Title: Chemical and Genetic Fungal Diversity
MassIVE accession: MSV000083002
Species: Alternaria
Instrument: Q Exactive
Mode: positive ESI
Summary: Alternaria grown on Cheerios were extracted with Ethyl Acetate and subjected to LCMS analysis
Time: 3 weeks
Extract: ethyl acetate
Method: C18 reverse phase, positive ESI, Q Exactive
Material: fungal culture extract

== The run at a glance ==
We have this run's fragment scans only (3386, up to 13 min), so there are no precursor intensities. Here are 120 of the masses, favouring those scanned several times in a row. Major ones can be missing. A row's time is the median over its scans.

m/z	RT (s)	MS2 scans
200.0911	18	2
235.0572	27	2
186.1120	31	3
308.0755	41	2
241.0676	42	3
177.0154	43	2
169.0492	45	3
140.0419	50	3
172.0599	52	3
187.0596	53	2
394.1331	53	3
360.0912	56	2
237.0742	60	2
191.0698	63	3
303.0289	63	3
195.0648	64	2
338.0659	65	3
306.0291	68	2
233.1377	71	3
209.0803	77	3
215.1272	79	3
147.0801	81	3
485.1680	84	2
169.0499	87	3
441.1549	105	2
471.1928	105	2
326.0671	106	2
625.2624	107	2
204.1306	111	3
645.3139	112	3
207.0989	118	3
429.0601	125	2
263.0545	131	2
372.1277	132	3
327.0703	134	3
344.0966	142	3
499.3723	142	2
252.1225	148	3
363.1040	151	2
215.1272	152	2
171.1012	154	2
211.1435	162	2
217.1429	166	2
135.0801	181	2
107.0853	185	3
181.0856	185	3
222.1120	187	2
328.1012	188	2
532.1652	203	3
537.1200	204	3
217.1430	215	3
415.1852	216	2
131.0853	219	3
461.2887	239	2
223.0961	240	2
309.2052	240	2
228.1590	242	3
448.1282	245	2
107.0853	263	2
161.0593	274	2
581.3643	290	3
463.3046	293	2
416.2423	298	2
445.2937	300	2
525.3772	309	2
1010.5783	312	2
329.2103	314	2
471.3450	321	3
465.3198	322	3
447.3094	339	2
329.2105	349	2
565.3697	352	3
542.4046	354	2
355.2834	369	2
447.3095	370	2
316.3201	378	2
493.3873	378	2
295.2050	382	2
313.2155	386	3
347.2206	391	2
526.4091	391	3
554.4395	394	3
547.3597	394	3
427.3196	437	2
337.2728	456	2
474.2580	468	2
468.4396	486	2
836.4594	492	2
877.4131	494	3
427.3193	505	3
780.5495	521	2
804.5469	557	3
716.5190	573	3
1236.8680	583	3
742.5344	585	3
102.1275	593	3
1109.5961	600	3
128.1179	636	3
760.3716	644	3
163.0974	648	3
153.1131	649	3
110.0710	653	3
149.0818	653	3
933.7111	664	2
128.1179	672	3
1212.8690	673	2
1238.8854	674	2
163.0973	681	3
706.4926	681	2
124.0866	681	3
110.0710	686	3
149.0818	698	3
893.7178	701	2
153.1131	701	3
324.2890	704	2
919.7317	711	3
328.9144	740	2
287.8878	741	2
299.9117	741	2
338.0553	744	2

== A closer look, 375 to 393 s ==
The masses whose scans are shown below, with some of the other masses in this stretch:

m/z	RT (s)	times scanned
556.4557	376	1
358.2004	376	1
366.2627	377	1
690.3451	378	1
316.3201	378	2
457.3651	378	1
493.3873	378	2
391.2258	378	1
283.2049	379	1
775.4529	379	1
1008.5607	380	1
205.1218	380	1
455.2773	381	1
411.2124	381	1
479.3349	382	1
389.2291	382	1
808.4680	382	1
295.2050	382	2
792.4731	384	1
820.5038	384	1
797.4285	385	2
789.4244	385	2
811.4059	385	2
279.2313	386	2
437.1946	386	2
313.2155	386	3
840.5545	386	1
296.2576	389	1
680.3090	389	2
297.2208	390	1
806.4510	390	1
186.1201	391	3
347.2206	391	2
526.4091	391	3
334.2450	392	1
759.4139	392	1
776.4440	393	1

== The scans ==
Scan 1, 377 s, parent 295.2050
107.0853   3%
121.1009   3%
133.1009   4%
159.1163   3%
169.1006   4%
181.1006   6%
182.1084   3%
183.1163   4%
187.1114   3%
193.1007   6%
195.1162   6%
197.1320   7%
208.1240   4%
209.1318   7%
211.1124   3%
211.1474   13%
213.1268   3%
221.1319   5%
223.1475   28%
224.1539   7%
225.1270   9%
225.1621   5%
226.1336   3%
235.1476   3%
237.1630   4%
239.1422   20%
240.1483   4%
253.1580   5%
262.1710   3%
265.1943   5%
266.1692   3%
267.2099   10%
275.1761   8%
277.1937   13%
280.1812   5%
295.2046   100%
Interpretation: Composition C21H27O+; not identified further. Estimated probability 0.94.
Fragment ions: 107.0853: C8H11+; 133.1009: C10H13+; 159.1163: C12H15+; 169.1006: C13H13+; 181.1006: C14H13+; 183.1163: C14H15+; 187.1114: C13H15O+; 193.1007: C15H13+; 195.1162: C15H15+; 197.1320: C15H17+ (loss of C6H10O); 208.1240: C16H16+•; 209.1318: C16H17+ (loss of C5H10O); 211.1474: C16H19+ (loss of C5H8O); 213.1268: C15H17O+ (loss of C6H10); 221.1319: C17H17+ (loss of C4H10O); 223.1475: C17H19+ (loss of C4H8O); 225.1270: C16H17O+ (loss of C5H10); 235.1476: C18H19+ (loss of C3H8O); 237.1630: C18H21+ (loss of C3H6O); 239.1422: C17H19O+ (loss of C4H8); 253.1580: C18H21O+ (loss of C3H6); 262.1710: C20H22+•; 265.1943: C20H25+ (loss of CH2O); 267.2099: C20H27+ (loss of CO); 277.1937: C21H25+ (loss of H2O); 280.1812: C20H24O+•; 295.2046: C21H27O+ precursor

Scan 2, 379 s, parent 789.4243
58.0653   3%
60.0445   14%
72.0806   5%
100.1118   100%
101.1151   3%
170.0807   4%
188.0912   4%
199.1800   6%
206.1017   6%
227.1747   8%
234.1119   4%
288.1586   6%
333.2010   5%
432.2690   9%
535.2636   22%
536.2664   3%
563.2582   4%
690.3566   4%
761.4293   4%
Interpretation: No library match. No formula scored well. Small ions: 100.1118 C6H14N+, 72.0806 C4H10N+, 60.0445 C2H6NO+.

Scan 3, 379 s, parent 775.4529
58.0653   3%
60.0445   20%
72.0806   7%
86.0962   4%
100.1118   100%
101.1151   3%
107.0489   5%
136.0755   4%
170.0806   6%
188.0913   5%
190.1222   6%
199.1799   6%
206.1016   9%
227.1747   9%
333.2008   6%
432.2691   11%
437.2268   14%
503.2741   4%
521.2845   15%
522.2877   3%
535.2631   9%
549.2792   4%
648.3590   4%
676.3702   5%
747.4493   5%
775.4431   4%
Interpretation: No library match. No formula scored well. Small ions: 170.0806 C8H12NO3+, 100.1118 C6H14N+, 72.0806 C4H10N+, 60.0445 C2H6NO+.

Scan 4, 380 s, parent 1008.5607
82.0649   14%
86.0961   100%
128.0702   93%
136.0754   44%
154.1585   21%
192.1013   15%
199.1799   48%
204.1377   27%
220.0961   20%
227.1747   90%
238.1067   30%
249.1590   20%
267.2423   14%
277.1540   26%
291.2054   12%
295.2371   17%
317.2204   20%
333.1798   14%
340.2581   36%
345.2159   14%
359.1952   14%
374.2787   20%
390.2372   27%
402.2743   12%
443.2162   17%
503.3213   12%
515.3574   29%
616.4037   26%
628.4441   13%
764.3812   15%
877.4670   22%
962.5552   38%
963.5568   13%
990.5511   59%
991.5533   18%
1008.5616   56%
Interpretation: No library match. No formula scored well. Neutral losses: H2O to 990.5511, CH2O2 to 962.5552. Small ions: 154.1585 C10H20N+, 136.0754 C8H10NO+, 128.0702 C6H10NO2+, 86.0961 C5H12N+, 82.0649 C5H8N+.

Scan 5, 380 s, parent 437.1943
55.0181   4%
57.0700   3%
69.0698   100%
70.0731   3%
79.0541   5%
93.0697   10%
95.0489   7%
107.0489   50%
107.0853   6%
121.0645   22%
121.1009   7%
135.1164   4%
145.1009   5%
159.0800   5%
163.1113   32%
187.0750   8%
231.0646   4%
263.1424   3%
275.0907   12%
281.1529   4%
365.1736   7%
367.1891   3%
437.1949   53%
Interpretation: Best ion formula, uncertain: C26H29O6+. Estimated probability 0.56.
Fragment ions: 55.0181: C3H3O+; 69.0698: C5H9+; 79.0541: C6H7+; 93.0697: C7H9+; 95.0489: C6H7O+; 107.0489: C7H7O+; 107.0853: C8H11+; 121.0645: C8H9O+; 145.1009: C11H13+; 159.0800: C11H11O+; 163.1113: C11H15O+; 187.0750: C12H11O2+; 275.0907: C15H15O5+; 365.1736: C23H25O4+ (loss of C3H4O2); 437.1949: C26H29O6+ precursor

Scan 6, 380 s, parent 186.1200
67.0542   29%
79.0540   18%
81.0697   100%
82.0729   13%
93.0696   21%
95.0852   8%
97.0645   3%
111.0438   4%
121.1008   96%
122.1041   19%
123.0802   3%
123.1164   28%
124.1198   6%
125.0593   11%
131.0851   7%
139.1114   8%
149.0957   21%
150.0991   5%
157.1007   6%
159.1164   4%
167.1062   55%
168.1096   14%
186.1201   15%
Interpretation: C10H17O3+; most likely C10H16O3 as [M+H]+. No structure assigned. What was isolated is the M+1 isotope of that ion. Estimated probability 0.88.

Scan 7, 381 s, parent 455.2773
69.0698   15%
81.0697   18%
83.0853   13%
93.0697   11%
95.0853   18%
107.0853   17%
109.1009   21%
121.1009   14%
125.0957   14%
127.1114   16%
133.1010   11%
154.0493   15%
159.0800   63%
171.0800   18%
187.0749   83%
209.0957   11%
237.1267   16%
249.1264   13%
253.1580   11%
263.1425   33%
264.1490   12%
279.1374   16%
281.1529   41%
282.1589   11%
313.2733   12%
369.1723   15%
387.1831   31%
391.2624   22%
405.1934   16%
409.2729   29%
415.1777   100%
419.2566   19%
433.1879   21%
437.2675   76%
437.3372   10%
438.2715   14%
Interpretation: Composition C28H39O5+; not identified further. A better scan would help confirm this. Estimated probability 0.95.
Fragment ions: 69.0698: C5H9+; 81.0697: C6H9+; 83.0853: C6H11+; 93.0697: C7H9+; 95.0853: C7H11+; 107.0853: C8H11+; 109.1009: C8H13+; 125.0957: C8H13O+; 127.1114: C8H15O+; 133.1010: C10H13+; 159.0800: C11H11O+; 171.0800: C12H11O+; 187.0749: C12H11O2+; 209.0957: C15H13O+; 237.1267: C17H17O+; 249.1264: C18H17O+; 253.1580: C18H21O+; 263.1425: C19H19O+; 279.1374: C19H19O2+; 281.1529: C19H21O2+; 391.2624: C27H35O2+ (loss of CH2O2 + H2O); 409.2729: C27H37O3+ (loss of CH2O2); 419.2566: C28H35O3+ (loss of 2 H2O); 437.2675: C28H37O4+ (loss of H2O)

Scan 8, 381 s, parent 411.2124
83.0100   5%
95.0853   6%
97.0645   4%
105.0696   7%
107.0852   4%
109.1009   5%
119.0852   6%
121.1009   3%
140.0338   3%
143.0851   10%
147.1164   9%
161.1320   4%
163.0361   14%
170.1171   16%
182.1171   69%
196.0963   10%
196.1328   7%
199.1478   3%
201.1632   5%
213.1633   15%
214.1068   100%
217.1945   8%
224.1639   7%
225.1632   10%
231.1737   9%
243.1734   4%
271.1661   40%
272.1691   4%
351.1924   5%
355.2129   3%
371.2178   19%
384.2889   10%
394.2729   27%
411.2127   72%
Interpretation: Best ion formula, uncertain: C23H32NaO5+. Some main peaks are unassigned, so the spectrum may be mixed.

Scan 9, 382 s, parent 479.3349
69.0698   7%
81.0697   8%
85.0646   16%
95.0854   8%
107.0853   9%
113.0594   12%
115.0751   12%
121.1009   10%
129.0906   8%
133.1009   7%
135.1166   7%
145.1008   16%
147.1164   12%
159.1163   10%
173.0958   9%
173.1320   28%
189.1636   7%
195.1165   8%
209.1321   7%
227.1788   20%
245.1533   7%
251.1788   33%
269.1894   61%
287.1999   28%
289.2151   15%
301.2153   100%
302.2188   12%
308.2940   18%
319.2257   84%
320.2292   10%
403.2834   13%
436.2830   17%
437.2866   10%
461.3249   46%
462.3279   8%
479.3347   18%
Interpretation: C28H47O6+; most likely C28H46O6 as [M+H]+. No structure assigned. Estimated probability 0.99.
Fragment ions: 69.0698: C5H9+; 81.0697: C6H9+; 85.0646: C5H9O+; 95.0854: C7H11+; 107.0853: C8H11+; 113.0594: C6H9O2+; 115.0751: C6H11O2+; 129.0906: C7H13O2+; 133.1009: C10H13+; 135.1166: C10H15+; 145.1008: C11H13+; 147.1164: C11H15+; 159.1163: C12H15+; 173.0958: C12H13O+; 173.1320: C13H17+; 189.1636: C14H21+; 195.1165: C15H15+; 209.1321: C16H17+; 227.1788: C17H23+; 245.1533: C16H21O2+; 251.1788: C19H23+; 287.1999: C19H27O2+; 289.2151: C19H29O2+; 301.2153: C20H29O2+; 319.2257: C20H31O3+; 403.2834: C25H39O4+ (loss of C3H8O2); 461.3249: C28H45O5+ (loss of H2O); 479.3347: C28H47O6+ precursor

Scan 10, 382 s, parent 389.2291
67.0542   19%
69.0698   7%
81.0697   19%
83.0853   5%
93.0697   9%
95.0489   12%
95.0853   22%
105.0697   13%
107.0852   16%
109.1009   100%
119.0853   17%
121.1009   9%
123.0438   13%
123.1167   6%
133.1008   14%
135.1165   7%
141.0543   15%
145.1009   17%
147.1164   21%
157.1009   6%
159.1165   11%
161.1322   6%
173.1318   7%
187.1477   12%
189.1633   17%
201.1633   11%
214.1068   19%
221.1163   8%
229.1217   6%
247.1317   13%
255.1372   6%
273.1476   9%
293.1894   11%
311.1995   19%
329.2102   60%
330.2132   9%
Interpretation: C23H33O5+; most likely C23H32O5 as [M+H]+. No structure assigned. Estimated probability 0.88.
Fragment ions: 67.0542: C5H7+; 69.0698: C5H9+; 81.0697: C6H9+; 83.0853: C6H11+; 93.0697: C7H9+; 95.0489: C6H7O+; 95.0853: C7H11+; 105.0697: C8H9+; 107.0852: C8H11+; 109.1009: C8H13+; 119.0853: C9H11+; 123.0438: C7H7O2+; 123.1167: C9H15+; 133.1008: C10H13+; 135.1165: C10H15+; 141.0543: C7H9O3+; 145.1009: C11H13+; 147.1164: C11H15+; 157.1009: C12H13+; 159.1165: C12H15+; 161.1322: C12H17+; 173.1318: C13H17+; 187.1477: C14H19+; 189.1633: C14H21+; 201.1633: C15H21+; 221.1163: C13H17O3+; 229.1217: C15H17O2+; 247.1317: C15H19O3+; 255.1372: C17H19O2+; 273.1476: C17H21O3+; 293.1894: C21H25O+; 311.1995: C21H27O2+ (loss of C2H6O3); 329.2102: C21H29O3+ (loss of C2H4O2)
Chance of each structure for C23H32O5 [M+H]+: Tricycloalternarene b, CC(=O)OCC(C)=CCCC(C)C1=CCC2(C)OC3=C(CC12)C(=O)C(O)CC3: 11%; CC(=O)OC(C)(C)C=CCC(C)C1=CCC2(C)OC3=C(CC12)C(=O)C(O)CC3 (in silico): 4%; CC(=O)OCC(C)=CCCC(C)C1=CCC2(C)OC3=C(CC12)C(=O)CCC3O (in silico): 4%; none of these: 81%

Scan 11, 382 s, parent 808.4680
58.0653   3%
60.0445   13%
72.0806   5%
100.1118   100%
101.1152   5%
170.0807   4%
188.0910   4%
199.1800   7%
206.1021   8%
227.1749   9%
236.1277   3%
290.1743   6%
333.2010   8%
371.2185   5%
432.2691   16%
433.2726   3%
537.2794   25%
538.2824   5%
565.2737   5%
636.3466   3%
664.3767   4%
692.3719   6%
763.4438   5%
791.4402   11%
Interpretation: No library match. No formula scored well. Neutral losses: NH3 to 791.4402. Small ions: 100.1118 C6H14N+, 60.0445 C2H6NO+.

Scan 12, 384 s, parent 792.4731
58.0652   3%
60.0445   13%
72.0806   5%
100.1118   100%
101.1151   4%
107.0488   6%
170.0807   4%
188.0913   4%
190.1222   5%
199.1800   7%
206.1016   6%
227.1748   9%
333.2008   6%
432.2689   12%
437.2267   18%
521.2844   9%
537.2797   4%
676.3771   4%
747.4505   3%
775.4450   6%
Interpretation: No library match. No formula scored well. Small ions: 107.0488 C7H7O+, 100.1118 C6H14N+, 72.0806 C4H10N+, 60.0445 C2H6NO+.

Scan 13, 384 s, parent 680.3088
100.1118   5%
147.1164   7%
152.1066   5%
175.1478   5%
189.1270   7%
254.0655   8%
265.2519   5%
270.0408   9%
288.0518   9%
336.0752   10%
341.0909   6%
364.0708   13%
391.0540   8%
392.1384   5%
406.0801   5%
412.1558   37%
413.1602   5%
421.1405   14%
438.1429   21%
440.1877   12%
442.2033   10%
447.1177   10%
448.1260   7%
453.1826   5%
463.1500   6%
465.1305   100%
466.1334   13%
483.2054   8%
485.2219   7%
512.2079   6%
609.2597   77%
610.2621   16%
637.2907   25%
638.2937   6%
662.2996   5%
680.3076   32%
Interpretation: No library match. No formula scored well. Small ions: 147.1164 C11H15+.

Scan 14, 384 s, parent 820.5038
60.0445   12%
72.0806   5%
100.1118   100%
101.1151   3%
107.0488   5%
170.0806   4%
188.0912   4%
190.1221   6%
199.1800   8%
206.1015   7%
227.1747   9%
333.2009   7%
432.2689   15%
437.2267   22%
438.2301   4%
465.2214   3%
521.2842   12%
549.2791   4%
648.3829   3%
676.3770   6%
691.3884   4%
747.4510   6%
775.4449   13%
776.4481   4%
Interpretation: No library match. No formula scored well. Neutral losses: C2H7N to 775.4449. Small ions: 107.0488 C7H7O+, 100.1118 C6H14N+, 72.0806 C4H10N+, 60.0445 C2H6NO+.

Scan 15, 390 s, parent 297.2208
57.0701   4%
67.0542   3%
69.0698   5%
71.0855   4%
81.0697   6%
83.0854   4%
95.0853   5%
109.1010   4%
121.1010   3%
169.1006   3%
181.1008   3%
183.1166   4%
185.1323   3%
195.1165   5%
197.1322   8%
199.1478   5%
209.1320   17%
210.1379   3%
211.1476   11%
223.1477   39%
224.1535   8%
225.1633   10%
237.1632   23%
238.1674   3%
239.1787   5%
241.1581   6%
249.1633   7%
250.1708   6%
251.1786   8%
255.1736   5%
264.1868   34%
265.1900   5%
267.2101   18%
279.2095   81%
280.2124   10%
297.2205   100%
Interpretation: Composition C21H29O+; not identified further. Estimated probability 0.96.
Fragment ions: 57.0701: C4H9+; 69.0698: C5H9+; 71.0855: C5H11+; 81.0697: C6H9+; 83.0854: C6H11+; 95.0853: C7H11+; 109.1010: C8H13+; 181.1008: C14H13+; 183.1166: C14H15+; 195.1165: C15H15+; 197.1322: C15H17+; 199.1478: C15H19+ (loss of C6H10O); 209.1320: C16H17+ (loss of C5H12O); 211.1476: C16H19+ (loss of C5H10O); 223.1477: C17H19+ (loss of C4H10O); 225.1633: C17H21+ (loss of C4H8O); 237.1632: C18H21+ (loss of C3H8O); 239.1787: C18H23+ (loss of C3H6O); 241.1581: C17H21O+ (loss of C4H8); 249.1633: C19H21+; 251.1786: C19H23+ (loss of C2H6O); 255.1736: C18H23O+ (loss of C3H6); 264.1868: C20H24+•; 267.2101: C20H27+ (loss of CH2O); 279.2095: C21H27+ (loss of H2O); 297.2205: C21H29O+ precursor

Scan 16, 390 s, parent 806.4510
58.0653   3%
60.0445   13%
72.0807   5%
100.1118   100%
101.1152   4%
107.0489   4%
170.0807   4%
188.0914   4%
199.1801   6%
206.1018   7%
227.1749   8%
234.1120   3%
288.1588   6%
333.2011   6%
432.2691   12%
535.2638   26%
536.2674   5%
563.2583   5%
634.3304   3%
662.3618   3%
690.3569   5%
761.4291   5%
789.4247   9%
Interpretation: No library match. No formula scored well. Small ions: 100.1118 C6H14N+, 72.0807 C4H10N+, 60.0445 C2H6NO+.

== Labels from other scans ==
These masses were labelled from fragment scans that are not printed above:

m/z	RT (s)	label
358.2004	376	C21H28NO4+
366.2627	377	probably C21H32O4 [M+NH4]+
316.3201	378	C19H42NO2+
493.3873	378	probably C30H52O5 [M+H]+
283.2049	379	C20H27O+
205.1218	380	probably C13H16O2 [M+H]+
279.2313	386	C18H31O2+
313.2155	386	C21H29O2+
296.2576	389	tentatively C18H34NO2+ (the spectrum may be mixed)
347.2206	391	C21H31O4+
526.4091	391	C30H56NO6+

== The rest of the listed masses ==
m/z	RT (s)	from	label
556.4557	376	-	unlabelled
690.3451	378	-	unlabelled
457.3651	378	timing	probably [M+H-2H2O]+ of the molecule that gives 493.3873 (C30H52O5)
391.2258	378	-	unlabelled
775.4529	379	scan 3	unlabelled
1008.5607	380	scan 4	unlabelled
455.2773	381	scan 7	probably C28H39O5+
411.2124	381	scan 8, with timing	probably [M+Na]+ of the molecule that gives 389.2291 (C23H32O5)
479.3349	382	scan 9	probably C28H46O6 [M+H]+
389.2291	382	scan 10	probably C23H32O5 [M+H]+
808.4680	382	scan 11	unlabelled
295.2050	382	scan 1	C21H27O+
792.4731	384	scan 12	unlabelled
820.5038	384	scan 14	unlabelled
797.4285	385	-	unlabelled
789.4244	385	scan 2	unlabelled
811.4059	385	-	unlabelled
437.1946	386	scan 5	tentatively C26H29O6+
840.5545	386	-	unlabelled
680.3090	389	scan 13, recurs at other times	unlabelled (perhaps background, or a peak's tail)
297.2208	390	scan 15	C21H29O+
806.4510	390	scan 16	unlabelled
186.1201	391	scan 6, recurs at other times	perhaps an isotope peak of C10H17O3+ (perhaps background, or a peak's tail)
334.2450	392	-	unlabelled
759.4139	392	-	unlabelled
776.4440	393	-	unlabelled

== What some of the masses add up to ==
- At 378 s, 2 masses probably come from one molecule, C30H52O5: 493.3873 [M+H]+ and 457.3651 [M+H-2H2O]+.
- At 382 s, 2 masses probably come from one molecule, C23H32O5: 389.2291 [M+H]+ and 411.2124 [M+Na]+.